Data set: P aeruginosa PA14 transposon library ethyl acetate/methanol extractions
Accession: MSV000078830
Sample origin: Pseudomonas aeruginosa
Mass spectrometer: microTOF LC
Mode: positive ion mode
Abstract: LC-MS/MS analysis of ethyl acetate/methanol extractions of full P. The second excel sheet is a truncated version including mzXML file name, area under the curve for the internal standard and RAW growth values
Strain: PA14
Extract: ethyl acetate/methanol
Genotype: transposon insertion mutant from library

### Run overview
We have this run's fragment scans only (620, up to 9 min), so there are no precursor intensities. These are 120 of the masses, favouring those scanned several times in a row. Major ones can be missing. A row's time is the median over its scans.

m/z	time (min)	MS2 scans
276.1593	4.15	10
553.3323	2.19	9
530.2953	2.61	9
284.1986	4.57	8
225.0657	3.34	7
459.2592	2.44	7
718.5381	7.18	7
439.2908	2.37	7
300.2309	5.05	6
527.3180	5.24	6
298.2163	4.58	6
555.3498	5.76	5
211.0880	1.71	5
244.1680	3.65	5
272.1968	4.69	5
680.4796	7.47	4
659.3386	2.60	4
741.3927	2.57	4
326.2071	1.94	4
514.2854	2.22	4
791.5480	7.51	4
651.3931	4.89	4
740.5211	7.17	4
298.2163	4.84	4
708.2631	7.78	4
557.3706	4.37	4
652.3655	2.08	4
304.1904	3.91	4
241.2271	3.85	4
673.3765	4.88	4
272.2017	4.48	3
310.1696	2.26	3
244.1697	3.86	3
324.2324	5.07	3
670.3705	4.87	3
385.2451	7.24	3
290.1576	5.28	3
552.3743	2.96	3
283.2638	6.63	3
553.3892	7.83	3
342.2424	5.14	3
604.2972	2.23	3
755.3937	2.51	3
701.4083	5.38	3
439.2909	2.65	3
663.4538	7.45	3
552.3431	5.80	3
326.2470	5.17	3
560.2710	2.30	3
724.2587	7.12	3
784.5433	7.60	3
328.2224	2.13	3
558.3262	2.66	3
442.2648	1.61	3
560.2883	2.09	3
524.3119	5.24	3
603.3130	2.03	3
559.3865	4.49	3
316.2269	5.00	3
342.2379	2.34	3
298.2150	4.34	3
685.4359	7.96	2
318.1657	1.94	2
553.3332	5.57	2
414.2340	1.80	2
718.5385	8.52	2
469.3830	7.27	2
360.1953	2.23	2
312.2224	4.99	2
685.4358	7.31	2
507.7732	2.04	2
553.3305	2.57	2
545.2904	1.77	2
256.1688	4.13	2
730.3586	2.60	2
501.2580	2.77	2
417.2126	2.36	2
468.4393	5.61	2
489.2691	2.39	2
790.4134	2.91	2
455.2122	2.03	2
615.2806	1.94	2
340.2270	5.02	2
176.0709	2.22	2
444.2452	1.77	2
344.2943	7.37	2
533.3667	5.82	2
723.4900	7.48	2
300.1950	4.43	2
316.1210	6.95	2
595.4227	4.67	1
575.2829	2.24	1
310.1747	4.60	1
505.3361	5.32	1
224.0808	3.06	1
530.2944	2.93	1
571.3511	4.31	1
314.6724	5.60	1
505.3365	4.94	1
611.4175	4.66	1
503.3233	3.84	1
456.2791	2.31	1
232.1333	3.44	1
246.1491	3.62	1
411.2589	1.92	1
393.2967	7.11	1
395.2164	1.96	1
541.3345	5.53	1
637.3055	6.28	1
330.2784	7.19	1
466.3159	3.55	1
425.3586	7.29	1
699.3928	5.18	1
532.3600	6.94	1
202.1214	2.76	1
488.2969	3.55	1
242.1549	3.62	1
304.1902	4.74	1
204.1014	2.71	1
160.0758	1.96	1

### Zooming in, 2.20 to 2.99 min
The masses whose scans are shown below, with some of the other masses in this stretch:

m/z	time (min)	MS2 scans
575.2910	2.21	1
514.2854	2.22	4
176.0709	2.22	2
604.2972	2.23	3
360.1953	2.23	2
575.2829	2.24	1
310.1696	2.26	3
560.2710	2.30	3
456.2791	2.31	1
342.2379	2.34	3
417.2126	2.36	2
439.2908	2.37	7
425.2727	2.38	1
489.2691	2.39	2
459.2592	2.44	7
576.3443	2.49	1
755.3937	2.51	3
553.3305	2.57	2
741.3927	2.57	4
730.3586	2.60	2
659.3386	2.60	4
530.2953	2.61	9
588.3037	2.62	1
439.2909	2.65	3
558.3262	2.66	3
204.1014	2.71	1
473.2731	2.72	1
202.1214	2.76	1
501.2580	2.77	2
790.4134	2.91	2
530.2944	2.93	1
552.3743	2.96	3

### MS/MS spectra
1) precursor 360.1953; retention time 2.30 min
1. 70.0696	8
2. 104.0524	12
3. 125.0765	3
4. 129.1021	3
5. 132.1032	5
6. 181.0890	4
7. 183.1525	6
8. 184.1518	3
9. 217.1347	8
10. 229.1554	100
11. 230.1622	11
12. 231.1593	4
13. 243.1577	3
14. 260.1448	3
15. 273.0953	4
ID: C16H30N3O4S+; most likely C16H29N3O4S as [M+H]+. No structure assigned. Estimated probability 0.74.
Peak assignments: 229.1554 C11H21N2O3+; 181.0890 C7H17O3S+; 132.1032 C6H14NO2+; 104.0524 C4H10NS+
Chance of each structure for C16H29N3O4S [M+H]+: Met-Pro-Ile, CCC(C)C(NC(=O)C1CCCN1C(=O)C(N)CCSC)C(=O)O (0.35); CSCCC(N)C(=O)N1CCC(C(=O)NC(C(=O)O)C(C)C)CC1 (0.21); Met-Pro-Leu, CSCCC(N)C(=O)N1CCCC1C(=O)NC(CC(C)C)C(=O)O (0.06); other (0.38)

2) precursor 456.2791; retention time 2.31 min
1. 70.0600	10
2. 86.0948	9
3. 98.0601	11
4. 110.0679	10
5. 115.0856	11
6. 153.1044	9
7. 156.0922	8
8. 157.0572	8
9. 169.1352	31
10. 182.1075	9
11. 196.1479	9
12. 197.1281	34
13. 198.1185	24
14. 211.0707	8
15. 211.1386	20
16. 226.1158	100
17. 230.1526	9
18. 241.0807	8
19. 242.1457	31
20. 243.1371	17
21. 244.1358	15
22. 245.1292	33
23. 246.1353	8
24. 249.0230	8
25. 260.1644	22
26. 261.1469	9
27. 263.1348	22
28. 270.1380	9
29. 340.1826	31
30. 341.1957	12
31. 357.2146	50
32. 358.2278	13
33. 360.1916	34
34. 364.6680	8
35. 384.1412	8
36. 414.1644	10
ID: Best ion formula, uncertain: C21H38N5O6+. A better scan would help confirm this. Estimated probability 0.72.
Peak assignments: 358.2278 C19H28N5O2+; 357.2146 C16H29N4O5+ (C5H9NO lost); 340.1826 C16H26N3O5+; 270.1380 C7H20N5O6+; 263.1348 C9H19N4O5+; 260.1644 C16H22NO2+; 245.1292 C14H17N2O2+; 244.1358 C15H18NO2+; 243.1371 C16H19O2+; 242.1457 C6H20N5O5+; 241.0807 C10H13N2O5+; 226.1158 C5H16N5O5+; 211.1386 C6H19N4O4+; 211.0707 C9H11N2O4+; 197.1281 C10H17N2O2+; 169.1352 C9H17N2O+; 115.0856 C5H11N2O+; 98.0601 C5H8NO+; 86.0948 C5H12N+
Chance of each structure for C21H37N5O6 [M+H]+: CC(C)CC(NC(=O)C(CCC(N)=O)NC(=O)C1CCCN1C(=O)C(N)C(C)C)C(=O)O (in silico) (0.09); CCC(C)C(NC(=O)C(CCC(N)=O)NC(=O)C1CCCN1C(=O)C(N)C(C)C)C(=O)O (in silico) (0.03); other (0.88)

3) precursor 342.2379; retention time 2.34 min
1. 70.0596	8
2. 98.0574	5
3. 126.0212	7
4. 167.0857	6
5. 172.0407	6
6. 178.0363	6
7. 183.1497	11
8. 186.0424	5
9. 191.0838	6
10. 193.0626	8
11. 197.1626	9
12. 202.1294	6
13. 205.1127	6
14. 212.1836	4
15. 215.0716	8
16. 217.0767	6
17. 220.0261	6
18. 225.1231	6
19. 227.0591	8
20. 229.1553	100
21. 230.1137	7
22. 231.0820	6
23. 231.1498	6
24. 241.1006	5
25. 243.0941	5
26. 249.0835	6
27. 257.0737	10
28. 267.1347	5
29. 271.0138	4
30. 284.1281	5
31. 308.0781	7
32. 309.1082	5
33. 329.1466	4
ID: [M+H]+ of C17H31N3O4; a weak lead is diprotin A, CCC(C)C(N)C(=O)N1CCCC1C(=O)NC(C(=O)O)C(C)CC or something close to it. A better scan would help confirm this. Estimated probability 0.54.
Peak assignments: 231.1498 C14H19N2O+; 230.1137 C9H16N3O4+; 229.1553 C11H21N2O3+; 225.1231 C11H17N2O3+; 197.1626 C11H21N2O+; 183.1497 C10H19N2O+; 172.0407 C10H6NO2+; 167.0857 C13H11+
Chance of each structure for C17H31N3O4 [M+H]+: diprotin A, CCC(C)C(N)C(=O)N1CCCC1C(=O)NC(C(=O)O)C(C)CC (0.28); Ile-Pro-Leu, CCC(C)C(N)C(=O)N1CCCC1C(=O)NC(CC(C)C)C(=O)O (0.06); Leu-Pro-Ile, CCC(C)C(NC(=O)C1CCCN1C(=O)C(N)CC(C)C)C(=O)O (0.04); other (0.62)

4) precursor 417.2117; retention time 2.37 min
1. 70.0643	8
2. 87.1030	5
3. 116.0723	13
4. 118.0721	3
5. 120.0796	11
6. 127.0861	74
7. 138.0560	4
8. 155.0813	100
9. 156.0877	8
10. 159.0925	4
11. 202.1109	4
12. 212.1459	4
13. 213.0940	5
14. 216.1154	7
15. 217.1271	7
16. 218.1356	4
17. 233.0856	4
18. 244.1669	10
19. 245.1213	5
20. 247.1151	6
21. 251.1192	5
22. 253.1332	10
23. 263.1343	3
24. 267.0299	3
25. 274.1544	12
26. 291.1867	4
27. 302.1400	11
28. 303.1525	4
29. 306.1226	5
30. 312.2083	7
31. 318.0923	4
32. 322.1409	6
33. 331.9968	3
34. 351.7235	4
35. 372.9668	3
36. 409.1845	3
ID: C21H29N4O5+; most likely C21H28N4O5 as [M+H]+. No structure assigned. A better scan would help confirm this. Estimated probability 0.78.
Peak assignments: 312.2083 C19H26N3O+; 306.1226 C18H16N3O2+; 303.1525 C20H19N2O+; 302.1400 C17H20NO4+; 274.1544 C15H20N3O2+; 253.1332 C16H17N2O+; 251.1192 C16H15N2O+; 217.1271 C8H17N4O3+; 155.0813 C7H11N2O2+; 138.0560 C7H8NO2+; 127.0861 C6H11N2O+; 120.0796 C8H10N+; 116.0723 C5H10NO2+; 70.0643 C4H8N+
Chance of each structure for C21H28N4O5 [M+H]+: NCC(=O)N1CCCC1C(=O)NC(Cc1ccccc1)C(=O)N1CCCC1C(=O)O (in silico) (0.10); other (0.90)

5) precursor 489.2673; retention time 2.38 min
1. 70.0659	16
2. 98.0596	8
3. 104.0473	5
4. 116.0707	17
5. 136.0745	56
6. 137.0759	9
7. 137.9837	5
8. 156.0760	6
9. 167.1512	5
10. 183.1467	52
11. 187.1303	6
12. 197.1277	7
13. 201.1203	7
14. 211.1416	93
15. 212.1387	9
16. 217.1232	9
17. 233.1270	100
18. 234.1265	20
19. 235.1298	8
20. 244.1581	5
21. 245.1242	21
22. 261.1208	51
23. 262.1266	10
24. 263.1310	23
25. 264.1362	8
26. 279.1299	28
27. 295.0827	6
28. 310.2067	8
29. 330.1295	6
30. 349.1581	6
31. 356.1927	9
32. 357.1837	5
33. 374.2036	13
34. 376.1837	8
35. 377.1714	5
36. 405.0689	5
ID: [M+H]+ of C25H36N4O6; a weak lead is CC(C)CC(N)C(=O)N1CCCC1C(=O)NC(Cc1ccc(O)cc1)C(=O)N1CCCC1C(=O)O or something close to it. Estimated probability 0.52. Class: Polypeptides.
Peak assignments: 376.1837 C19H26N3O5+; 374.2036 C20H28N3O4+; 279.1299 C9H19N4O6+; 263.1310 C16H15N4+; 245.1242 C9H17N4O4+; 234.1265 C17H16N+; 217.1232 C14H17O2+; 212.1387 C10H18N3O2+; 197.1277 C10H17N2O2+; 156.0760 C6H10N3O2+; 116.0707 C5H10NO2+; 98.0596 C5H8NO+; 70.0659 C4H8N+
Chance of each structure for C25H36N4O6 [M+H]+: CC(C)CC(N)C(=O)N1CCCC1C(=O)NC(Cc1ccc(O)cc1)C(=O)N1CCCC1C(=O)O (0.34); CCC(C)C(N)C(=O)N1CCCC1C(=O)NC(Cc1ccc(O)cc1)C(=O)N1CCCC1C(=O)O (in silico) (0.06); other (0.60)

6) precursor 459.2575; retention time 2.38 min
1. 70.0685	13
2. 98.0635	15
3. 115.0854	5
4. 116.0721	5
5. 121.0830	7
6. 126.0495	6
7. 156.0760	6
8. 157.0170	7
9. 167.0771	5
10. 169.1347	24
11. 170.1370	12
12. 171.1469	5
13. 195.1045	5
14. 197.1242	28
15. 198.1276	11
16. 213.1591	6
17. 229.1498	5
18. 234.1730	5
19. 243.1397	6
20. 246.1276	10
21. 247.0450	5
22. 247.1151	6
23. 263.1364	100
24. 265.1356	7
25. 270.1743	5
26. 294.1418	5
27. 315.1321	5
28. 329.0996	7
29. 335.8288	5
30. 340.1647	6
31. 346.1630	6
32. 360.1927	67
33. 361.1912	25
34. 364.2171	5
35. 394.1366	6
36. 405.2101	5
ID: Best ion formula, uncertain: C24H35N4O5+. A better scan would help confirm this. Estimated probability 0.72.
Peak assignments: 405.2101 C20H29N4O5+ (C4H6 lost); 360.1927 C19H26N3O4+ (C5H9NO lost); 346.1630 C19H24NO5+; 340.1647 C19H22N3O3+; 315.1321 C17H19N2O4+; 294.1418 C14H20N3O4+; 265.1356 C17H17N2O+; 247.0450 C10H7N4O4+; 246.1276 C18H16N+; 243.1397 C16H19O2+; 213.1591 C11H21N2O2+; 197.1242 C5H17N4O4+; 169.1347 C9H17N2O+; 156.0760 C6H10N3O2+; 116.0721 C5H10NO2+; 115.0854 C5H11N2O+
Chance of each structure for C24H34N4O5 [M+H]+: CC(C)C(N)C(=O)N1CCCC1C(=O)N1CCCC1C(=O)NC(Cc1ccccc1)C(=O)O (in silico) (0.07); CC(C)C(NC(=O)C1CCCN1)C(=O)N1CCCC1C(=O)NC(Cc1ccccc1)C(=O)O (in silico) (0.03); other (0.90)

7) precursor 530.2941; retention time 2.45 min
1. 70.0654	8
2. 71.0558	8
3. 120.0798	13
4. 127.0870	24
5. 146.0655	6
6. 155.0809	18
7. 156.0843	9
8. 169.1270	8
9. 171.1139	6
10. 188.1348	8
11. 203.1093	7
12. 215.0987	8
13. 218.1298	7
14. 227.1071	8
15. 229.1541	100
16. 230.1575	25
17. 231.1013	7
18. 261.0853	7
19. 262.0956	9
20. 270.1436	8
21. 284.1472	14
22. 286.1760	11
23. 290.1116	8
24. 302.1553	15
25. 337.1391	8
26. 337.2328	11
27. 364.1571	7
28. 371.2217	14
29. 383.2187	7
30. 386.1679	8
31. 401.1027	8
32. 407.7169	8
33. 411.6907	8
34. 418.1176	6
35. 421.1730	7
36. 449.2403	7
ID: [M+H]+ of C27H39N5O6; a weak lead is CCC(C)C(NC(=O)C1CCCN1C(=O)CNC(=O)C1CCCN1C(=O)C(N)Cc1ccccc1)C(=O)O or something close to it. A better scan would help confirm this. Estimated probability 0.51.
Peak assignments: 386.1679 C20H24N3O5+; 364.1571 C16H22N5O5+; 337.2328 C15H33N2O6+; 337.1391 C16H21N2O6+; 286.1760 C13H24N3O4+; 231.1013 C14H15O3+; 229.1541 C11H21N2O3+; 227.1071 C15H15O2+; 218.1298 C12H16N3O+; 215.0987 C4H15N4O6+; 171.1139 C8H15N2O2+; 155.0809 C7H11N2O2+; 127.0870 C6H11N2O+; 120.0798 C8H10N+; 70.0654 C4H8N+
Chance of each structure for C27H39N5O6 [M+H]+: CCC(C)C(NC(=O)C1CCCN1C(=O)CNC(=O)C1CCCN1C(=O)C(N)Cc1ccccc1)C(=O)O (0.29); CC(C)CC(NC(=O)C1CCCN1C(=O)CNC(=O)C1CCCN1C(=O)C(N)Cc1ccccc1)C(=O)O (in silico) (0.07); CCC(C)C(NC(=O)C1CCCN1C(=O)C(Cc1ccccc1)NC(=O)C1CCCN1C(=O)CN)C(=O)O (0.03); other (0.61)

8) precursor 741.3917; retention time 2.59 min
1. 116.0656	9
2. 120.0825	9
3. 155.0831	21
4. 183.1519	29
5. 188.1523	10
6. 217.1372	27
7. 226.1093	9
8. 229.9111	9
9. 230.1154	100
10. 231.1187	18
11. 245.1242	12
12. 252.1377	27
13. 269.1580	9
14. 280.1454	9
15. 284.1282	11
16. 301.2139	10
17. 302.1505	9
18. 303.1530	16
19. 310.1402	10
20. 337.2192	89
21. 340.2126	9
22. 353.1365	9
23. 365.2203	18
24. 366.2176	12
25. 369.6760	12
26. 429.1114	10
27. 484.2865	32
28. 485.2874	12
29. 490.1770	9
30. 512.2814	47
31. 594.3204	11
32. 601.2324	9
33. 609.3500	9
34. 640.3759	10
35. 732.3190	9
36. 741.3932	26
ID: [M+H]+ of C36H52N8O9; a weak lead is CCC(C)C(NC(=O)C1CCCN1C(=O)CNC(=O)C1CCCN1C(=O)C(N)Cc1ccccc1)C(=O)N1CCCC1C(=O)NC(CC(N)=O)C(=O)O or something close to it. Estimated probability 0.65. Class: Polypeptides.
Peak assignments: 741.3932 C36H53N8O9+ (precursor); 609.3500 C31H45N8O5+; 601.2324 C26H33N8O9+; 490.1770 C23H28N3O9+; 280.1454 C17H18N3O+; 252.1377 C17H18NO+; 155.0831 C7H11N2O2+; 120.0825 C8H10N+

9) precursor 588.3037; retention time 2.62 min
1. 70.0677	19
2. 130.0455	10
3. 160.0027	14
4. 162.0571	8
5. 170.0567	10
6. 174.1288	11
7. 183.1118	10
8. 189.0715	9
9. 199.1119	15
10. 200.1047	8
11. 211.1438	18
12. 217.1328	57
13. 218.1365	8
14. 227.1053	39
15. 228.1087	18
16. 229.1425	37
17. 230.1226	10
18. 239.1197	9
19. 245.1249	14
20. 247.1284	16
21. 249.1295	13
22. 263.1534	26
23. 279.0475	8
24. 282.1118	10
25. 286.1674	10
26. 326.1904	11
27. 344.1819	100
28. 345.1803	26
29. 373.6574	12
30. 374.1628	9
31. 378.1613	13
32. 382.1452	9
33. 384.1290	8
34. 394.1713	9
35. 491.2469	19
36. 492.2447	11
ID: C29H42N5O8+; most likely C29H41N5O8 as [M+H]+. No structure assigned. A better scan would help confirm this. Estimated probability 0.86.
Peak assignments: 491.2469 C24H35N4O7+ (C5H7NO lost); 394.1713 C17H24N5O6+; 384.1290 C18H18N5O5+; 382.1452 C18H24NO8+; 378.1613 C13H24N5O8+; 326.1904 C12H28N3O7+; 282.1118 C17H16NO3+; 279.0475 C13H11O7+; 263.1534 C18H19N2+; 249.1295 C18H17O+; 247.1284 C10H19N2O5+; 245.1249 C9H17N4O4+; 239.1197 C15H15N2O+; 230.1226 C8H16N5O3+; 227.1053 C15H15O2+; 217.1328 C13H17N2O+; 211.1438 C11H19N2O2+; 199.1119 C14H15O+; 189.0715 C15H9+; 183.1118 C9H15N2O2+; 174.1288 C12H16N+; 170.0567 C6H8N3O3+

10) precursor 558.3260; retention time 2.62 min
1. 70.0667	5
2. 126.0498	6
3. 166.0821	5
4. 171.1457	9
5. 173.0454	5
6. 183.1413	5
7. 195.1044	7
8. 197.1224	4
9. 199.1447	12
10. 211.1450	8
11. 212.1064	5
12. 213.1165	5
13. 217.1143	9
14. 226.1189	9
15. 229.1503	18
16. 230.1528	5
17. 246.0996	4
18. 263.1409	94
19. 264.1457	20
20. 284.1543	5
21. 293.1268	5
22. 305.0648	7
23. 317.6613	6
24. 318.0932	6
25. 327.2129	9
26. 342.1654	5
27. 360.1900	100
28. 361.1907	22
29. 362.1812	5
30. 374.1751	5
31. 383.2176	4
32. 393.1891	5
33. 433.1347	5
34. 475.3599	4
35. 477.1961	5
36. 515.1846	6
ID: Likely CC(C)C(N)C(=O)NC(C(=O)N1CCCC1C(=O)N1CCCC1C(=O)NC(Cc1ccccc1)C(=O)O)C(C)C or a close isomer (C29H43N5O6, [M+H]+). Estimated probability 0.74. Class: Polypeptides. A better scan would help confirm this.
Peak assignments: 374.1751 C19H24N3O5+; 362.1812 C17H24N5O4+; 342.1654 C15H24N3O6+; 327.2129 C18H31O5+; 305.0648 C16H9N4O3+; 284.1543 C8H22N5O6+; 226.1189 C10H16N3O3+; 212.1064 C14H14NO+; 211.1450 C11H19N2O2+; 199.1447 C10H19N2O2+; 197.1224 C5H17N4O4+; 166.0821 C4H12N3O4+; 70.0667 C4H8N+

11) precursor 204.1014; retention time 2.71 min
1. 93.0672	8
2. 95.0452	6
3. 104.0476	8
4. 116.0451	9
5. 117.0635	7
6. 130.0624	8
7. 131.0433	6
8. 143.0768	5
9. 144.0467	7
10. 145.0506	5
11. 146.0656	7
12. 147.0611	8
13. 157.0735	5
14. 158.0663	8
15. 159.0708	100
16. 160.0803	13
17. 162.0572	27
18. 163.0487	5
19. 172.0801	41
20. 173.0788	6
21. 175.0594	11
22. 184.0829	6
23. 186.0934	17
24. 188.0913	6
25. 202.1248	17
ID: Best ion formula, uncertain: C12H14NO2+. A better scan would help confirm this. Much of the strong signal is not assigned to this ion.

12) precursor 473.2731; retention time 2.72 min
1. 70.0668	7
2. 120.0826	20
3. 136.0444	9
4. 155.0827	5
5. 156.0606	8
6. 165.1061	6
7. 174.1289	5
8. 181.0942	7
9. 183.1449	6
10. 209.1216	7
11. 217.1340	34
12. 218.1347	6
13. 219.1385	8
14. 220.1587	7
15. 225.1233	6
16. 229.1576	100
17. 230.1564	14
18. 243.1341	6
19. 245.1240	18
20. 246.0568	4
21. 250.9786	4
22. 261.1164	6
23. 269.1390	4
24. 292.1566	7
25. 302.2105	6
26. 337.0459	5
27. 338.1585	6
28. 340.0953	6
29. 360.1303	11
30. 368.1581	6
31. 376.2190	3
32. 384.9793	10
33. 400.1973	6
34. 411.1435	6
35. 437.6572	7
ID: C25H37N4O5+; most likely C25H36N4O5 as [M+H]+. No structure assigned. A better scan would help confirm this. Estimated probability 0.75.
Peak assignments: 261.1164 C9H17N4O5+; 245.1240 C9H17N4O4+; 243.1341 C11H19N2O4+; 230.1564 C15H20NO+; 229.1576 C16H21O+; 225.1233 C11H17N2O3+; 217.1340 C13H17N2O+; 181.0942 C4H13N4O4+; 174.1289 C12H16N+; 155.0827 C7H11N2O2+; 120.0826 C8H10N+; 70.0668 C4H8N+
Chance of each structure for C25H36N4O5 [M+H]+: CCC(C)C(NC(=O)C1CCCN1C(=O)C(Cc1ccccc1)NC(=O)C1CCCN1)C(=O)O (in silico) (0.14); other (0.86)

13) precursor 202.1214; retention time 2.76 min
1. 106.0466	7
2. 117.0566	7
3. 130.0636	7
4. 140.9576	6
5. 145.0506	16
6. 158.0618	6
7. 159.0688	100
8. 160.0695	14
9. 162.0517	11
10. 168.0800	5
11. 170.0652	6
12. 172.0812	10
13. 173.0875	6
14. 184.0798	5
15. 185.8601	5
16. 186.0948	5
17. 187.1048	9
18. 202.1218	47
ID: Best ion formula, uncertain: C13H16NO+. A better scan would help confirm this. Estimated probability 0.67.
Peak assignments: 202.1218 C13H16NO+ (precursor); 168.0800 C12H10N+; 158.0618 C10H8NO+ (C3H8 lost); 130.0636 C9H8N+ (C4H8O lost)
Chance of each structure for C13H15NO [M+H]+: 2-butyl-1H-quinolin-4-one, CCCCc1cc(=O)c2ccccc2[nH]1 (0.40); 2-(2-methylpropyl)-1H-quinolin-4-one, CC(C)Cc1cc(=O)c2ccccc2[nH]1 (0.04); other (0.56)

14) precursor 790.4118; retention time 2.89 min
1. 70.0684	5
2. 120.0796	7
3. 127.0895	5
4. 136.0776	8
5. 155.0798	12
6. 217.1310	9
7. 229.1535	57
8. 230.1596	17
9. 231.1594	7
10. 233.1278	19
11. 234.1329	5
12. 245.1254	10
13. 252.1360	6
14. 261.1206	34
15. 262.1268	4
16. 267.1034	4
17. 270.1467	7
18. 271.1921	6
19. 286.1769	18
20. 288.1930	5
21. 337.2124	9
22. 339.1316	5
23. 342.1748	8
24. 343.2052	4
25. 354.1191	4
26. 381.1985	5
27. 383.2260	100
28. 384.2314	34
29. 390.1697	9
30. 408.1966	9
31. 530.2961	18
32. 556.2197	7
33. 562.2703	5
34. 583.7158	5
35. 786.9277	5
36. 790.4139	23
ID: [M+H]+ of C41H55N7O9; a weak lead is CCC(C)C(NC(=O)C1CCCN1C(=O)CNC(=O)C1CCCN1C(=O)C(Cc1ccccc1)NC(=O)C1CCCN1C(=O)C(N)Cc1ccc(O)cc1)C(=O)O or something close to it. Estimated probability 0.66.
Peak assignments: 790.4139 C41H56N7O9+ (precursor); 245.1254 C9H17N4O4+; 233.1278 C13H17N2O2+; 229.1535 C11H21N2O3+; 120.0796 C8H10N+

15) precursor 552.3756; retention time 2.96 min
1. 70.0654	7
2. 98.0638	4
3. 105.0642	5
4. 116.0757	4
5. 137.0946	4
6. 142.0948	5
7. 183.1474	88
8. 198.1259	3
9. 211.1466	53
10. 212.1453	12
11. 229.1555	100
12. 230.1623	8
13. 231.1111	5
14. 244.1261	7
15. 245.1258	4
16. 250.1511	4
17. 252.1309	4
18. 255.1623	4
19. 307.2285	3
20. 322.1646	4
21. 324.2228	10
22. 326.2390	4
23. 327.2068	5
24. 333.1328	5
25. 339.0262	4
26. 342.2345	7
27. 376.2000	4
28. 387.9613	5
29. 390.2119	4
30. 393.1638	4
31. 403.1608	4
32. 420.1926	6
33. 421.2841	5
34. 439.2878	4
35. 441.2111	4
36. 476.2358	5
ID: C28H50N5O6+; most likely C28H49N5O6 as [M+H]+. No structure assigned. Estimated probability 0.77.
Peak assignments: 342.2345 C12H32N5O6+; 326.2390 C12H32N5O5+; 324.2228 C12H30N5O5+; 255.1623 C15H19N4+; 252.1309 C7H18N5O5+; 244.1261 C5H18N5O6+; 230.1623 C9H20N5O2+; 229.1555 C11H21N2O3+; 212.1453 C15H18N+; 70.0654 C4H8N+
Chance of each structure for C28H49N5O6 [M+H]+: CC(C)CC(N)C(=O)N1CCCC1C(=O)NC(CC(C)C)C(=O)N1CCCC1C(=O)NC(CC(C)C)C(=O)O (0.15); CCC(C)C(N)C(=O)N1CCCC1C(=O)NC(C(=O)N1CCCC1C(=O)NC(C(=O)O)C(C)CC)C(C)CC (in silico) (0.03); other (0.82)

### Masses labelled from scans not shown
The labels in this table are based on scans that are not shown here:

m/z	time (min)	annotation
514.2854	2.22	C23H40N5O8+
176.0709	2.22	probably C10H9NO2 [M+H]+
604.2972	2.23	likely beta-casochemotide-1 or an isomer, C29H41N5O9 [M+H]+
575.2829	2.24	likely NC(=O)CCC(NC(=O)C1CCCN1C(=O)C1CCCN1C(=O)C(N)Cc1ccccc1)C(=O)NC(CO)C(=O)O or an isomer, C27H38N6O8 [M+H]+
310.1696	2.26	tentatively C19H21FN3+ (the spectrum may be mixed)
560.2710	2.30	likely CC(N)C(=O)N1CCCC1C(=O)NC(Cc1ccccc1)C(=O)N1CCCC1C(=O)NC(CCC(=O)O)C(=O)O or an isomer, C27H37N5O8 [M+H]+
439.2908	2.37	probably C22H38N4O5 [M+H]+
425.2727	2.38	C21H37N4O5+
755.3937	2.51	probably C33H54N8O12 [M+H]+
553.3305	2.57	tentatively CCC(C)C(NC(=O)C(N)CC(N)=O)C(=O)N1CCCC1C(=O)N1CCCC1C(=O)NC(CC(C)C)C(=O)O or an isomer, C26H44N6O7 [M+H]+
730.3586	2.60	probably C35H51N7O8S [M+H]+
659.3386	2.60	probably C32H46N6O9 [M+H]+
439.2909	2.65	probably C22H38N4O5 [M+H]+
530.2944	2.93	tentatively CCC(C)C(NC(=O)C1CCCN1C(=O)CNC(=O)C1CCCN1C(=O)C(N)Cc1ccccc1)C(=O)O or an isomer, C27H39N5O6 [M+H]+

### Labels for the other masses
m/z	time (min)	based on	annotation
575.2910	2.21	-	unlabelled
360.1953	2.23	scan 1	probably C16H29N3O4S [M+H]+
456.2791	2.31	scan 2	tentatively C21H38N5O6+
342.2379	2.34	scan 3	tentatively diprotin A or an isomer, C17H31N3O4 [M+H]+
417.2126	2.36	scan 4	probably C21H28N4O5 [M+H]+
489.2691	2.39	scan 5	tentatively CC(C)CC(N)C(=O)N1CCCC1C(=O)NC(Cc1ccc(O)cc1)C(=O)N1CCCC1C(=O)O or an isomer, C25H36N4O6 [M+H]+
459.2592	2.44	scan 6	tentatively C24H35N4O5+
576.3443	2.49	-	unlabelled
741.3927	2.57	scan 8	tentatively CCC(C)C(NC(=O)C1CCCN1C(=O)CNC(=O)C1CCCN1C(=O)C(N)Cc1ccccc1)C(=O)N1CCCC1C(=O)NC(CC(N)=O)C(=O)O or an isomer, C36H52N8O9 [M+H]+
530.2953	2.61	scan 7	tentatively CCC(C)C(NC(=O)C1CCCN1C(=O)CNC(=O)C1CCCN1C(=O)C(N)Cc1ccccc1)C(=O)O or an isomer, C27H39N5O6 [M+H]+
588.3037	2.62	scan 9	probably C29H41N5O8 [M+H]+
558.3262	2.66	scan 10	likely CC(C)C(N)C(=O)NC(C(=O)N1CCCC1C(=O)N1CCCC1C(=O)NC(Cc1ccccc1)C(=O)O)C(C)C or an isomer, C29H43N5O6 [M+H]+
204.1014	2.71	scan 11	tentatively C12H14NO2+ (the spectrum may be mixed)
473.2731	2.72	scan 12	probably C25H36N4O5 [M+H]+
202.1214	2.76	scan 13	tentatively C13H16NO+
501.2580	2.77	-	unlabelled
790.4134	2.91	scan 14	tentatively CCC(C)C(NC(=O)C1CCCN1C(=O)CNC(=O)C1CCCN1C(=O)C(Cc1ccccc1)NC(=O)C1CCCN1C(=O)C(N)Cc1ccc(O)cc1)C(=O)O or an isomer, C41H55N7O9 [M+H]+
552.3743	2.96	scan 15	probably C28H49N5O6 [M+H]+